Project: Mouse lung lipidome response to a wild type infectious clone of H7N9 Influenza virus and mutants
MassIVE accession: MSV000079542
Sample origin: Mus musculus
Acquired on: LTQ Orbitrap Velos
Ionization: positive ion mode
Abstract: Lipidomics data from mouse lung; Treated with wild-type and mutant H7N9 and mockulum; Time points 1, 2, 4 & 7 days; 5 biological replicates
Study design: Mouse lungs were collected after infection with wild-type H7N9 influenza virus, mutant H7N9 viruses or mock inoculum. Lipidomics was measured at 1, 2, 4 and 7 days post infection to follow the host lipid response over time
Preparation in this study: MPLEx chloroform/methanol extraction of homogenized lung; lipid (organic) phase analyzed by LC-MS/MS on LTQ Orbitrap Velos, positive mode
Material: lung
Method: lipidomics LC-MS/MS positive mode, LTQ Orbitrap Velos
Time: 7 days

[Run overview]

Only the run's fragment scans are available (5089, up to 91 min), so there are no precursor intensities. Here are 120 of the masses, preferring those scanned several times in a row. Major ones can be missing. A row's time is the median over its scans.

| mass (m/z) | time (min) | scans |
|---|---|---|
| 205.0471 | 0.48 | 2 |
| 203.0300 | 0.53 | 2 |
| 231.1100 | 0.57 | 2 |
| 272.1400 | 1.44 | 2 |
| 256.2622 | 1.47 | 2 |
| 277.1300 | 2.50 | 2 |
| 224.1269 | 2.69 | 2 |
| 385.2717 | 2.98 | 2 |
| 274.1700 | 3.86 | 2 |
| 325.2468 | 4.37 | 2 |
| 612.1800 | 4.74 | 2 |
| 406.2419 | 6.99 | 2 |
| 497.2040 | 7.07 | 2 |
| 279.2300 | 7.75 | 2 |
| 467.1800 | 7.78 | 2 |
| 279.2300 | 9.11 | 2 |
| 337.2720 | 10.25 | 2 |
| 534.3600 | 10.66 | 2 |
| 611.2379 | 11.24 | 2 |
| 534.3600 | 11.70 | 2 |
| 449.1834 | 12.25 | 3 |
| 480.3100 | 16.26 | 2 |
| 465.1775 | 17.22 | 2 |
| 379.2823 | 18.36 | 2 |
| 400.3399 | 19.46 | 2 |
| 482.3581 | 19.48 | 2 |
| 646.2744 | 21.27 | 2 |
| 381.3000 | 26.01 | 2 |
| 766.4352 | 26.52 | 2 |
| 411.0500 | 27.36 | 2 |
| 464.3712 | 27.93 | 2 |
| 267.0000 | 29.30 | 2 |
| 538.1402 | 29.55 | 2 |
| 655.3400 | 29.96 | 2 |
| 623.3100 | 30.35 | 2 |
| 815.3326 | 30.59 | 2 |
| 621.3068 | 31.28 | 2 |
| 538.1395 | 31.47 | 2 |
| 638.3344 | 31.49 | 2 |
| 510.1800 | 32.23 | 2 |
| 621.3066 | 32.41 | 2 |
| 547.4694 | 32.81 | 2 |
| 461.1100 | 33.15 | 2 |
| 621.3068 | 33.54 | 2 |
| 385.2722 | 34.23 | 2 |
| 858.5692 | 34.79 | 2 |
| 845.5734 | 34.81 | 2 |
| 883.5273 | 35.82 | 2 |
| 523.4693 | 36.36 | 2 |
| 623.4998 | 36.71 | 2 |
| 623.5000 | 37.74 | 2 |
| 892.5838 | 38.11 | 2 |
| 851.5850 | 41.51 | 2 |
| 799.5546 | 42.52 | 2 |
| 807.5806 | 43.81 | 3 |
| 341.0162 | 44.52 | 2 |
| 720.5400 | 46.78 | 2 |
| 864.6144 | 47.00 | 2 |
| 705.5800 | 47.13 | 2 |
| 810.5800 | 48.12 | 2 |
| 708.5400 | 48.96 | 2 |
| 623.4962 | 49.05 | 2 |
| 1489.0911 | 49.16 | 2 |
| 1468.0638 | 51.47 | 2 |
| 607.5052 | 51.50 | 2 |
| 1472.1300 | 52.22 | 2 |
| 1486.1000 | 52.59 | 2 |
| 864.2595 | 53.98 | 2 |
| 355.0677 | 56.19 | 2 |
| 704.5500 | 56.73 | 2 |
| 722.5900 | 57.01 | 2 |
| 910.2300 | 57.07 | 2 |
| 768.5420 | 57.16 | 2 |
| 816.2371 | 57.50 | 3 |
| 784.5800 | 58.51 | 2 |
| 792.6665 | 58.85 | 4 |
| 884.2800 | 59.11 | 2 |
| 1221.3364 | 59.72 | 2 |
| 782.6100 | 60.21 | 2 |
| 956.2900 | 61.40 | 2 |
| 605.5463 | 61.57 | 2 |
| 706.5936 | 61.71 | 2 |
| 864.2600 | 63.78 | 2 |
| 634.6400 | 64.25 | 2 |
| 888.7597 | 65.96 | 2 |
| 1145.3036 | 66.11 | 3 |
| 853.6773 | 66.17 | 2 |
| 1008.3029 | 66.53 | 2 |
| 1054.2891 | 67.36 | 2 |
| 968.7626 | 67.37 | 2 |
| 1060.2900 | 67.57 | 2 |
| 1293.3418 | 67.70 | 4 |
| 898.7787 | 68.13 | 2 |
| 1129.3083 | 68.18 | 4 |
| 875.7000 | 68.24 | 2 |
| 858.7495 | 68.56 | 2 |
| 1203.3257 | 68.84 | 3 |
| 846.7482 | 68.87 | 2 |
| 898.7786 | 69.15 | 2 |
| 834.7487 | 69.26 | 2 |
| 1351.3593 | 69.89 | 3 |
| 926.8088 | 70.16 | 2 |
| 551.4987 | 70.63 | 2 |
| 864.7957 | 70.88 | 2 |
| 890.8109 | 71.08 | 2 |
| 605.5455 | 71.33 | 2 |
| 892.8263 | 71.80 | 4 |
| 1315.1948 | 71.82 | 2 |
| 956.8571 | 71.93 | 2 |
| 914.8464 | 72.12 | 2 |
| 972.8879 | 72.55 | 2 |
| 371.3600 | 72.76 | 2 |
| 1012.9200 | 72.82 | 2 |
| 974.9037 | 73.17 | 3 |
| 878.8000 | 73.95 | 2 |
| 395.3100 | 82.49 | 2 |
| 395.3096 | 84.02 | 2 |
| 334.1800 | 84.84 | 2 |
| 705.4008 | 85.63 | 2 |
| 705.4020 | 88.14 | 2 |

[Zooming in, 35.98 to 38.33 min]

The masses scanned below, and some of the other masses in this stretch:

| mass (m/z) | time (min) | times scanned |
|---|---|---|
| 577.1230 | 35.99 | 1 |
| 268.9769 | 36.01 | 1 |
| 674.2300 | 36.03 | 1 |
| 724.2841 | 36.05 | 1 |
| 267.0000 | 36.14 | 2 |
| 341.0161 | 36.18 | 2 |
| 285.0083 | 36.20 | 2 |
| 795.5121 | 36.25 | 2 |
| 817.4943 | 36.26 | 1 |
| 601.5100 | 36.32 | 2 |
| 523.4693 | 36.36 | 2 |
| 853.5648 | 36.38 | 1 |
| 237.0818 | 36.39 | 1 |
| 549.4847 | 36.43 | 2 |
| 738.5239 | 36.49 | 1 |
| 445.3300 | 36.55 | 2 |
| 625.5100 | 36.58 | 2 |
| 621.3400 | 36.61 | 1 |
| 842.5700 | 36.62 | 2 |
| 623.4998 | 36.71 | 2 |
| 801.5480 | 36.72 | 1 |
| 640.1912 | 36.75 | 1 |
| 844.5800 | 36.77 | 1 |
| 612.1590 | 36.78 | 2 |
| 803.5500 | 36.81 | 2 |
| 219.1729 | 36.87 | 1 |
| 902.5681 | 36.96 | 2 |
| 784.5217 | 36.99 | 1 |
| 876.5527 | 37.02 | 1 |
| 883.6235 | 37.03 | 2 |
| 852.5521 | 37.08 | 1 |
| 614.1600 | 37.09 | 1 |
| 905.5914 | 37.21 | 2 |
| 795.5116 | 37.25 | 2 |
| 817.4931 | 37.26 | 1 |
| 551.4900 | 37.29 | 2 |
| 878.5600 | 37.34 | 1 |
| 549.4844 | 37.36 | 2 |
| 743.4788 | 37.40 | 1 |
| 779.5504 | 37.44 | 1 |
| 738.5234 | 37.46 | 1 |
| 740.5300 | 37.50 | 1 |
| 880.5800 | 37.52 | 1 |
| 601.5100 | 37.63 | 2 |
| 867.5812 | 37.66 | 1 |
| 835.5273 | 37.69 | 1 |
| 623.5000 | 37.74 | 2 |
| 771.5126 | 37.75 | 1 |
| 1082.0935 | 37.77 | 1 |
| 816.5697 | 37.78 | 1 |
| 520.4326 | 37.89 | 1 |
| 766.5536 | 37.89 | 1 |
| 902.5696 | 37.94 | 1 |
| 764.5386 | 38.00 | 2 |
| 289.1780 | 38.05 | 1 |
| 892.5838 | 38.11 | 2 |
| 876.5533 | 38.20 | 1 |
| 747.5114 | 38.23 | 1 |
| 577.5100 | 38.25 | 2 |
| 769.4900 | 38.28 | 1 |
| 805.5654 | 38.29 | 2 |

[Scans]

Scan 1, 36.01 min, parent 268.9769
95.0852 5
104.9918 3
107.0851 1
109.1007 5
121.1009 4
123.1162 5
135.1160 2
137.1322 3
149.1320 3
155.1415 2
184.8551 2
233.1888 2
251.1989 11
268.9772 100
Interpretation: Formula: undetermined. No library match.

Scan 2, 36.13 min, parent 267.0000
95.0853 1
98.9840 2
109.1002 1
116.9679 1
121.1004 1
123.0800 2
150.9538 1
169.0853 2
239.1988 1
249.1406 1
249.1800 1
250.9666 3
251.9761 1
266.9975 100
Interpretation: Formula: undetermined. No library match.

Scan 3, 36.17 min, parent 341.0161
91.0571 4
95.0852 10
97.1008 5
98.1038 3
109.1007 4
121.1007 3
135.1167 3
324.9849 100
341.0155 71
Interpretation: Fragments with one fitting formula: 97.1008 C7H13+, 95.0852 C7H11+. Tentative formulas, best first: C10H15O9P2+ 0.43. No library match.

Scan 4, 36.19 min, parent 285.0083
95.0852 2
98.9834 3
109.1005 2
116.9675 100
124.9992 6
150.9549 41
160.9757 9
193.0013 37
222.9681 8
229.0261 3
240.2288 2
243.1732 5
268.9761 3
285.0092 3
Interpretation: Reads as inorganic or metal-containing ion. Confidence 0.80.

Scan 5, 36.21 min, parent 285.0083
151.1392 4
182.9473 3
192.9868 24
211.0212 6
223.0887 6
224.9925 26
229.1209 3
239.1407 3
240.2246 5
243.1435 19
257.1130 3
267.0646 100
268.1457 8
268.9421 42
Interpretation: Reads as inorganic or metal-containing ion. A better scan would help confirm this. Confidence 0.78.

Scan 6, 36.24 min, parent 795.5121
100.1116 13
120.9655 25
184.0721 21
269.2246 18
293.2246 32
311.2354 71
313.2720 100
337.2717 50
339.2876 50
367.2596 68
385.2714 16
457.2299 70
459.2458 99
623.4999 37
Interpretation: Ion C44H76O10P+, likely [M+H-H2O]+ of C44H77O11P; structure open. Confidence 0.95. Likely class: Glycerophospholipids.
Annotated peaks:
  269.2246: C20H29+
  293.2246: C22H29+
  311.2354: C22H31O+
  313.2720: C19H37O3+
  337.2717: C21H37O3+
  339.2876: C21H39O3+

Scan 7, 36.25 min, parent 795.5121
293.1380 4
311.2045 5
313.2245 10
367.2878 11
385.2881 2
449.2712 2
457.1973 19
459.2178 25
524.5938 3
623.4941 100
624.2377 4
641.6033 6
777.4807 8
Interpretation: Ion C44H76O10P+, likely [M+H]+ of C44H75O10P; structure open. Confidence 0.92. Likely class: Glycerophospholipids.
Annotated peaks:
  311.2045: C14H31O7+
  457.1973: C22H34O8P+

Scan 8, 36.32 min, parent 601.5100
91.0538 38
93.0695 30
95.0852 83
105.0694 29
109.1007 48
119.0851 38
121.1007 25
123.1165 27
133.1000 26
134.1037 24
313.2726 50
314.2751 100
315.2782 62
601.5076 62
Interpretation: Fragments with one fitting formula: 133.1000 C10H13+, 123.1165 C9H15+, 121.1007 C9H13+, 119.0851 C9H11+, 109.1007 C8H13+, 105.0694 C8H9+, 95.0852 C7H11+, 93.0695 C7H9+, 91.0538 C7H7+. Formula: undetermined. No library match.

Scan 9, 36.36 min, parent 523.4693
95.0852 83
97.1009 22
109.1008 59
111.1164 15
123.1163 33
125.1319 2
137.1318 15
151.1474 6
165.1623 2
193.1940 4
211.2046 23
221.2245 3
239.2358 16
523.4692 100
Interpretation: Ion formula probably C33H63O4+.
Annotated peaks:
  95.0852: C7H11+
  97.1009: C7H13+
  109.1008: C8H13+
  111.1164: C8H15+
  123.1163: C9H15+
  137.1318: C10H17+
  151.1474: C11H19+
  193.1940: C14H25+
  211.2046: C14H27O+
  239.2358: C16H31O+
  523.4692: C33H63O4+ precursor

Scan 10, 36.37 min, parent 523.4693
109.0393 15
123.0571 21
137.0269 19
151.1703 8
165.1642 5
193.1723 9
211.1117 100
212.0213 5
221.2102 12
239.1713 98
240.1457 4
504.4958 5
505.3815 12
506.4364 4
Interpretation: Ion formula C33H63O4+; adduct and structure open. A better scan would help confirm this.

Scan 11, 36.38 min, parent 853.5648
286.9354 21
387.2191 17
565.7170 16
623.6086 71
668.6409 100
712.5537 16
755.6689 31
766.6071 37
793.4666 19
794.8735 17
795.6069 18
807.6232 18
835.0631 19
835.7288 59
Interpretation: Ion formula probably C46H82N2O10P+. Another ion of the same compound would help confirm this. Much of the strong signal is not assigned to this ion.

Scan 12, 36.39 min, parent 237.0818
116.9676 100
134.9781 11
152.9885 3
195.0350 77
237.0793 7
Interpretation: Reads as inorganic or metal-containing ion. Confidence 0.93.

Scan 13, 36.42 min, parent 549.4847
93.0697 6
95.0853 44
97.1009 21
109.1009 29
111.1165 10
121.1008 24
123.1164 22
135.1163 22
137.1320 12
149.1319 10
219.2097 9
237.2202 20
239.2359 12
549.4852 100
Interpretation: Ion formula C35H65O4+; adduct and structure open. Confidence 0.99. Likely class: Glycerolipids.
Annotated peaks:
  93.0697: C7H9+
  95.0853: C7H11+
  97.1009: C7H13+
  109.1009: C8H13+
  111.1165: C8H15+
  121.1008: C9H13+
  123.1164: C9H15+
  135.1163: C10H15+
  137.1320: C10H17+
  149.1319: C11H17+
  219.2097: C16H27+
  237.2202: C16H29O+
  239.2359: C16H31O+
  549.4852: C35H65O4+ precursor

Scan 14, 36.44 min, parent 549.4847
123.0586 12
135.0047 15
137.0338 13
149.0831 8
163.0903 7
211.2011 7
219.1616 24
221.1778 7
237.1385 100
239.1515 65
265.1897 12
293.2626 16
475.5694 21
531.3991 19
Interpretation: Ion formula C35H65O4+; adduct and structure open. A better scan would help confirm this.

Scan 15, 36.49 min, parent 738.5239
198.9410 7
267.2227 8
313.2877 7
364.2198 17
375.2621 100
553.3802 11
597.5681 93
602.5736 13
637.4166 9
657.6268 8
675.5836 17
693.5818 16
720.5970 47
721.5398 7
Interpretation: Ion formula probably C38H77NO10P+. A better scan would help confirm this.

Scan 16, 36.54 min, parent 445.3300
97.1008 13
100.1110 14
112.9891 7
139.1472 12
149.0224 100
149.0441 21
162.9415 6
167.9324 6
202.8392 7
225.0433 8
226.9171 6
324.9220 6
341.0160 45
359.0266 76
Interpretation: Reads as siloxane background ion. Confidence 0.95.

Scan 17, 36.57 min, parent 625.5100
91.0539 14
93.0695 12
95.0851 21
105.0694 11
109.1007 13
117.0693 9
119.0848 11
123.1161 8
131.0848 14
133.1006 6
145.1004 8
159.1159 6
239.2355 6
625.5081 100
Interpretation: Fragments with one fitting formula: 159.1159 C12H15+, 145.1004 C11H13+, 133.1006 C10H13+, 131.0848 C10H11+, 123.1161 C9H15+, 119.0848 C9H11+, 117.0693 C9H9+, 109.1007 C8H13+, 105.0694 C8H9+, 95.0851 C7H11+, 93.0695 C7H9+, 91.0539 C7H7+. Tentative formulas, best first: C36H69N2O6+ 0.24. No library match.

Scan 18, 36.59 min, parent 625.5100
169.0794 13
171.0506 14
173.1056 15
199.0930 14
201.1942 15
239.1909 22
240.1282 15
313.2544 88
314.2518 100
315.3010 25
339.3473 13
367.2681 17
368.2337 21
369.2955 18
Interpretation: Formula: undetermined. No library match.

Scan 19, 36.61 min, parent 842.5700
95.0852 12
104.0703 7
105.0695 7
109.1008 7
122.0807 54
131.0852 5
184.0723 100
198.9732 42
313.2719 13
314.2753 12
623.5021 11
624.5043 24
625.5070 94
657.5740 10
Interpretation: Fragments with one fitting formula: 131.0852 C10H11+, 122.0807 C4H12NO3+, 109.1008 C8H13+, 105.0695 C8H9+, 104.0703 C4H10NO2+, 95.0852 C7H11+. Formula: undetermined. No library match.

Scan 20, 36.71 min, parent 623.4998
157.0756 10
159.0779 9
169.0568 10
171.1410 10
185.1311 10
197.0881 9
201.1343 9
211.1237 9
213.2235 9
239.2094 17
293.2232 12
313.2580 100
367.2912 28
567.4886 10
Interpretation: Ion formula C41H67O4+; adduct and structure open. A better scan would help confirm this. Much of the strong signal is not assigned to this ion.

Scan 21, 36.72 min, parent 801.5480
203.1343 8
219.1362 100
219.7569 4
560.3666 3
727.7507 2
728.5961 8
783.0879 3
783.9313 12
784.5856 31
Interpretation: Ion C48H73N4O6+, likely [M+NH4]+ of C48H69N3O6; structure open. Another ion of the same compound would help confirm this. Confidence 0.72.
Annotated peaks:
  219.1362: C14H19O2+

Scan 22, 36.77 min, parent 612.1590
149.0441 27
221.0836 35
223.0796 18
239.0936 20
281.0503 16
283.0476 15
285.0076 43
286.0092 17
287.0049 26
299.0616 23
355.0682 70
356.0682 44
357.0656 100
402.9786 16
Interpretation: Formula: undetermined. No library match.

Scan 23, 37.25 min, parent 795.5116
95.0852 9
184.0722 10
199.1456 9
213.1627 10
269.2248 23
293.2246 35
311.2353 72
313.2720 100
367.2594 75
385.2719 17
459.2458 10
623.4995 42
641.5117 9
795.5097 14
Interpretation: Ion C44H76O10P+, likely [M+H-H2O]+ of C44H77O11P; structure open. Confidence 0.96. Likely class: Glycerophospholipids.
Annotated peaks:
  95.0852: C7H11+
  213.1627: C16H21+
  269.2248: C20H29+
  293.2246: C22H29+
  311.2353: C22H31O+
  313.2720: C19H37O3+
  367.2594: C18H40O5P+
  385.2719: C25H37O3+
  795.5097: C44H76O10P+ precursor

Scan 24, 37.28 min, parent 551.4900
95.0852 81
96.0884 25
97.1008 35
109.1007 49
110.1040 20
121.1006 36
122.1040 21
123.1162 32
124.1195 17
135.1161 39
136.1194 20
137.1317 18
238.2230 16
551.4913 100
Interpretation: Fragments with one fitting formula: 137.1317 C10H17+, 135.1161 C10H15+, 123.1162 C9H15+, 121.1006 C9H13+, 109.1007 C8H13+, 97.1008 C7H13+, 95.0852 C7H11+. Tentative formulas, best first: C37H63N2O+ 0.09. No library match.

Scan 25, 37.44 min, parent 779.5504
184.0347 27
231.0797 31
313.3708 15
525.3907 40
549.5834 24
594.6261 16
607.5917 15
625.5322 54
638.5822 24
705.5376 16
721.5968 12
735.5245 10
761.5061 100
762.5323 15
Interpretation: Ion formula probably C40H80N2O10P+. A better scan would help confirm this.

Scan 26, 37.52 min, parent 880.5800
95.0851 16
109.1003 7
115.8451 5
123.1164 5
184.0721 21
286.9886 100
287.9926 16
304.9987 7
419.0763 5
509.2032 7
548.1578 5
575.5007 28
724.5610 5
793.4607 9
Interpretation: Tentatively the lipid PC 44:10;O (C52H84NO9P, [M+H-H2O]+). Confidence 0.59.
Annotated peaks:
  95.0851: C7H11+
  109.1003: C8H13+
  123.1164: C9H15+
  184.0721: C5H15NO4P+
  575.5007: C37H67O4+

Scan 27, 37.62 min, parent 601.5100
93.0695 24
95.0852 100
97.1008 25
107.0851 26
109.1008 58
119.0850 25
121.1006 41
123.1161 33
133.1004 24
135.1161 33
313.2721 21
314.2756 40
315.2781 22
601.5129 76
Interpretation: Tentative formulas, best first: C34H69N2O6+ 0.54. Under C34H69N2O6+: fragments: 315.2781 C21H35N2+, 313.2721 C19H37O3+, 135.1161 C10H15+, 133.1004 C10H13+, 123.1161 C9H15+, 121.1006 C9H13+, 119.0850 C9H11+, 109.1008 C8H13+, 107.0851 C8H11+, 97.1008 C7H13+, 95.0852 C7H11+, 93.0695 C7H9+. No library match.

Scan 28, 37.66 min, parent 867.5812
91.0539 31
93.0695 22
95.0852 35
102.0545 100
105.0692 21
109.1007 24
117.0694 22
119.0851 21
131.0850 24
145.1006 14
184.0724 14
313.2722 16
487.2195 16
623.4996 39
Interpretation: Likely the lipid PS 41:6 (C47H80NO10P, [M+NH4]+). Confidence 0.73.
Annotated peaks:
  91.0539: C7H7+
  93.0695: C7H9+
  95.0852: C7H11+
  102.0545: C4H8NO2+
  105.0692: C8H9+
  109.1007: C8H13+
  117.0694: C9H9+
  119.0851: C9H11+
  131.0850: C10H11+
  145.1006: C11H13+
  184.0724: C5H15NO4P+
  313.2722: C19H37O3+
  487.2195: C22H36N2O8P+

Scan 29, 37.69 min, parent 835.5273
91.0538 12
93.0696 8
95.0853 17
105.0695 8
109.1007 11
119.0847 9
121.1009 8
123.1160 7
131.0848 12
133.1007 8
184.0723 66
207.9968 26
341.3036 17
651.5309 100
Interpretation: Fragments with one fitting formula: 133.1007 C10H13+, 131.0848 C10H11+, 123.1160 C9H15+, 121.1009 C9H13+, 119.0847 C9H11+, 109.1007 C8H13+, 105.0695 C8H9+, 95.0853 C7H11+, 93.0696 C7H9+, 91.0538 C7H7+. Formula: undetermined. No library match.

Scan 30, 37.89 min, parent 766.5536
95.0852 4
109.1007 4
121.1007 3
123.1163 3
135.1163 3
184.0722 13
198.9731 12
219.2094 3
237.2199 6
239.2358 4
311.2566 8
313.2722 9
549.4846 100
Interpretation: Ion formula probably C40H81NO10P+. Confidence 0.54.
Annotated peaks:
  95.0852: C7H11+
  184.0722: C5H15NO4P+
  237.2199: C16H29O+
  311.2566: C19H35O3+
  313.2722: C19H37O3+
  549.4846: C35H65O4+

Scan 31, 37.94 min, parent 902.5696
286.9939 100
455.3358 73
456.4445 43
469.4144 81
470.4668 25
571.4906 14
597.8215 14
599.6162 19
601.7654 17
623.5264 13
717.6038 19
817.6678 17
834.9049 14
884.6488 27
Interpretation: Ion formula probably C47H85NO13P+. Confidence 0.54.
Annotated peaks:
  286.9939: C10H8O8P+
  455.3358: C26H47O6+
  571.4906: C34H67O6+

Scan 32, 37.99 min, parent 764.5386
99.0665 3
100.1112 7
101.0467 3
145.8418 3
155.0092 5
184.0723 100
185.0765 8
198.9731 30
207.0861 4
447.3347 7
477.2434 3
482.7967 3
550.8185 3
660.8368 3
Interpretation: Likely the lipid PS 34:0 (C40H78NO10P, [M+H]+). Confidence 0.79.
Annotated peaks:
  100.1112: C6H14N+
  155.0092: C3H8O5P+
  184.0723: C5H15NO4P+

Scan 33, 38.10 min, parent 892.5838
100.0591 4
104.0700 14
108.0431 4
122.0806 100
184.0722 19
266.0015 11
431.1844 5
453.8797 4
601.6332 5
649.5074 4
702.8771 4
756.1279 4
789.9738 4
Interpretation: Fragments with one fitting formula: 122.0806 C4H12NO3+, 104.0700 C4H10NO2+. Formula: undetermined. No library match.

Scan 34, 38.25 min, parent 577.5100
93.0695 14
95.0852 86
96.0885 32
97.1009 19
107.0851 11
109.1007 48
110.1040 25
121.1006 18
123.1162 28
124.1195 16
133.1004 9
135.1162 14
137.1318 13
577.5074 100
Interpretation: Fragments with one fitting formula: 137.1318 C10H17+, 135.1162 C10H15+, 133.1004 C10H13+, 123.1162 C9H15+, 121.1006 C9H13+, 109.1007 C8H13+, 107.0851 C8H11+, 97.1009 C7H13+, 95.0852 C7H11+, 93.0695 C7H9+. Formula: undetermined. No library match.

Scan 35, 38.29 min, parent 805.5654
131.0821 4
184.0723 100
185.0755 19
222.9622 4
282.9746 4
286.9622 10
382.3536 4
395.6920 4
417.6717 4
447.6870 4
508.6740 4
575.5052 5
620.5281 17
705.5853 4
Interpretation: Ion C42H82N2O10P+, likely [M+NH4]+ of C42H78NO10P; structure open. Confidence 0.75.
Annotated peaks:
  184.0723: C5H15NO4P+

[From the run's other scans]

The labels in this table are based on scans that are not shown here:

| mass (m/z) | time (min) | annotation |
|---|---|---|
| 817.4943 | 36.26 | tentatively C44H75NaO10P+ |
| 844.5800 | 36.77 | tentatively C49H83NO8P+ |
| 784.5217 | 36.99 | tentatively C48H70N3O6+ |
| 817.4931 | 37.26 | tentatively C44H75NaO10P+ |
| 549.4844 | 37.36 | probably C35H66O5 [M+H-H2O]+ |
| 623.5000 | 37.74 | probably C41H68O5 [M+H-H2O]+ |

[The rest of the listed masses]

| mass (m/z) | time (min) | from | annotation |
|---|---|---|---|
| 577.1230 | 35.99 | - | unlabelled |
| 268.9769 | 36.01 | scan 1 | unlabelled |
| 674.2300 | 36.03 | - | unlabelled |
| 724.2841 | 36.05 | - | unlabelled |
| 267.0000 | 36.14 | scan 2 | unlabelled |
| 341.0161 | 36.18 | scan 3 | unlabelled |
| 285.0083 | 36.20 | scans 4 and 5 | probably an inorganic or metal-containing ion |
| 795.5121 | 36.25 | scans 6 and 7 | probably C44H77O11P [M+H-H2O]+ |
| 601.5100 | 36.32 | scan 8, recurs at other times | unlabelled (perhaps background, or a peak's tail) |
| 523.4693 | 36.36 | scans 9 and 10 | tentatively C33H63O4+ |
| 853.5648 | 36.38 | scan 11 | tentatively C46H82N2O10P+ (the spectrum may be mixed) |
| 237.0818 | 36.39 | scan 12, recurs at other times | probably an inorganic or metal-containing ion (perhaps background, or a peak's tail) |
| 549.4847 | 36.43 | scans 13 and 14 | C35H65O4+ |
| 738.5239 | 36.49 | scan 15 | tentatively C38H77NO10P+ |
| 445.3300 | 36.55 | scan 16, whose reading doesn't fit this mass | unlabelled |
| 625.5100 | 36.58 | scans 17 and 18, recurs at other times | unlabelled (perhaps background, or a peak's tail) |
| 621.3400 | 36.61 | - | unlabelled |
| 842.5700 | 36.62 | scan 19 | unlabelled |
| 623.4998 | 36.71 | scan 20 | probably C41H67O4+ (the spectrum may be mixed) |
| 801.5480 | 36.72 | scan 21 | probably C48H69N3O6 [M+NH4]+ |
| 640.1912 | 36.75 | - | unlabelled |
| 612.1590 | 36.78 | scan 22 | unlabelled |
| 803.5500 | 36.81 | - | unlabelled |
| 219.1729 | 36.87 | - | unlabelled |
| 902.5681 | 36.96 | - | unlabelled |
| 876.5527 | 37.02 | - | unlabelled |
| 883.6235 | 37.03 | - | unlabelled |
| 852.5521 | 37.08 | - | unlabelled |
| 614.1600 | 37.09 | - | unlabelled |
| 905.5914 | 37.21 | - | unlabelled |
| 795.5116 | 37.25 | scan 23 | probably C44H77O11P [M+H-H2O]+ |
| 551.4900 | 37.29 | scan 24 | unlabelled |
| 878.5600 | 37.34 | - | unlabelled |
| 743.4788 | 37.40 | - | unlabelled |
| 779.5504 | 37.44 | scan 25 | tentatively C40H80N2O10P+ |
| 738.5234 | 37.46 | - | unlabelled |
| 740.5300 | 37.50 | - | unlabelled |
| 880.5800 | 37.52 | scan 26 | tentatively PC 44:10;O, C52H84NO9P [M+H-H2O]+ |
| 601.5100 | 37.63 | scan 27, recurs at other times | unlabelled (perhaps background, or a peak's tail) |
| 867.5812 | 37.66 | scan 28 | likely PS 41:6, C47H80NO10P [M+NH4]+ |
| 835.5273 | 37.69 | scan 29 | unlabelled |
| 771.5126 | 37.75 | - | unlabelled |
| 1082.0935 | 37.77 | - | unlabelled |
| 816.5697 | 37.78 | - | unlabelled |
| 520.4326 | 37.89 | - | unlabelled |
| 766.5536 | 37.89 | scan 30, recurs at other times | tentatively C40H81NO10P+ (perhaps background, or a peak's tail) |
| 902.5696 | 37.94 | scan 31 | tentatively C47H85NO13P+ |
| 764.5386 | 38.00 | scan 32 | likely PS 34:0, C40H78NO10P [M+H]+ |
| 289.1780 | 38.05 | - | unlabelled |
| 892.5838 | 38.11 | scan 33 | unlabelled |
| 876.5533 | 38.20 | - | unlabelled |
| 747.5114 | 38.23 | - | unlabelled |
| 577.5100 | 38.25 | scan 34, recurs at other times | unlabelled (perhaps background, or a peak's tail) |
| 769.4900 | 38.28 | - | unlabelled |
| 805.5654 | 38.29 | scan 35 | probably C42H78NO10P [M+NH4]+ |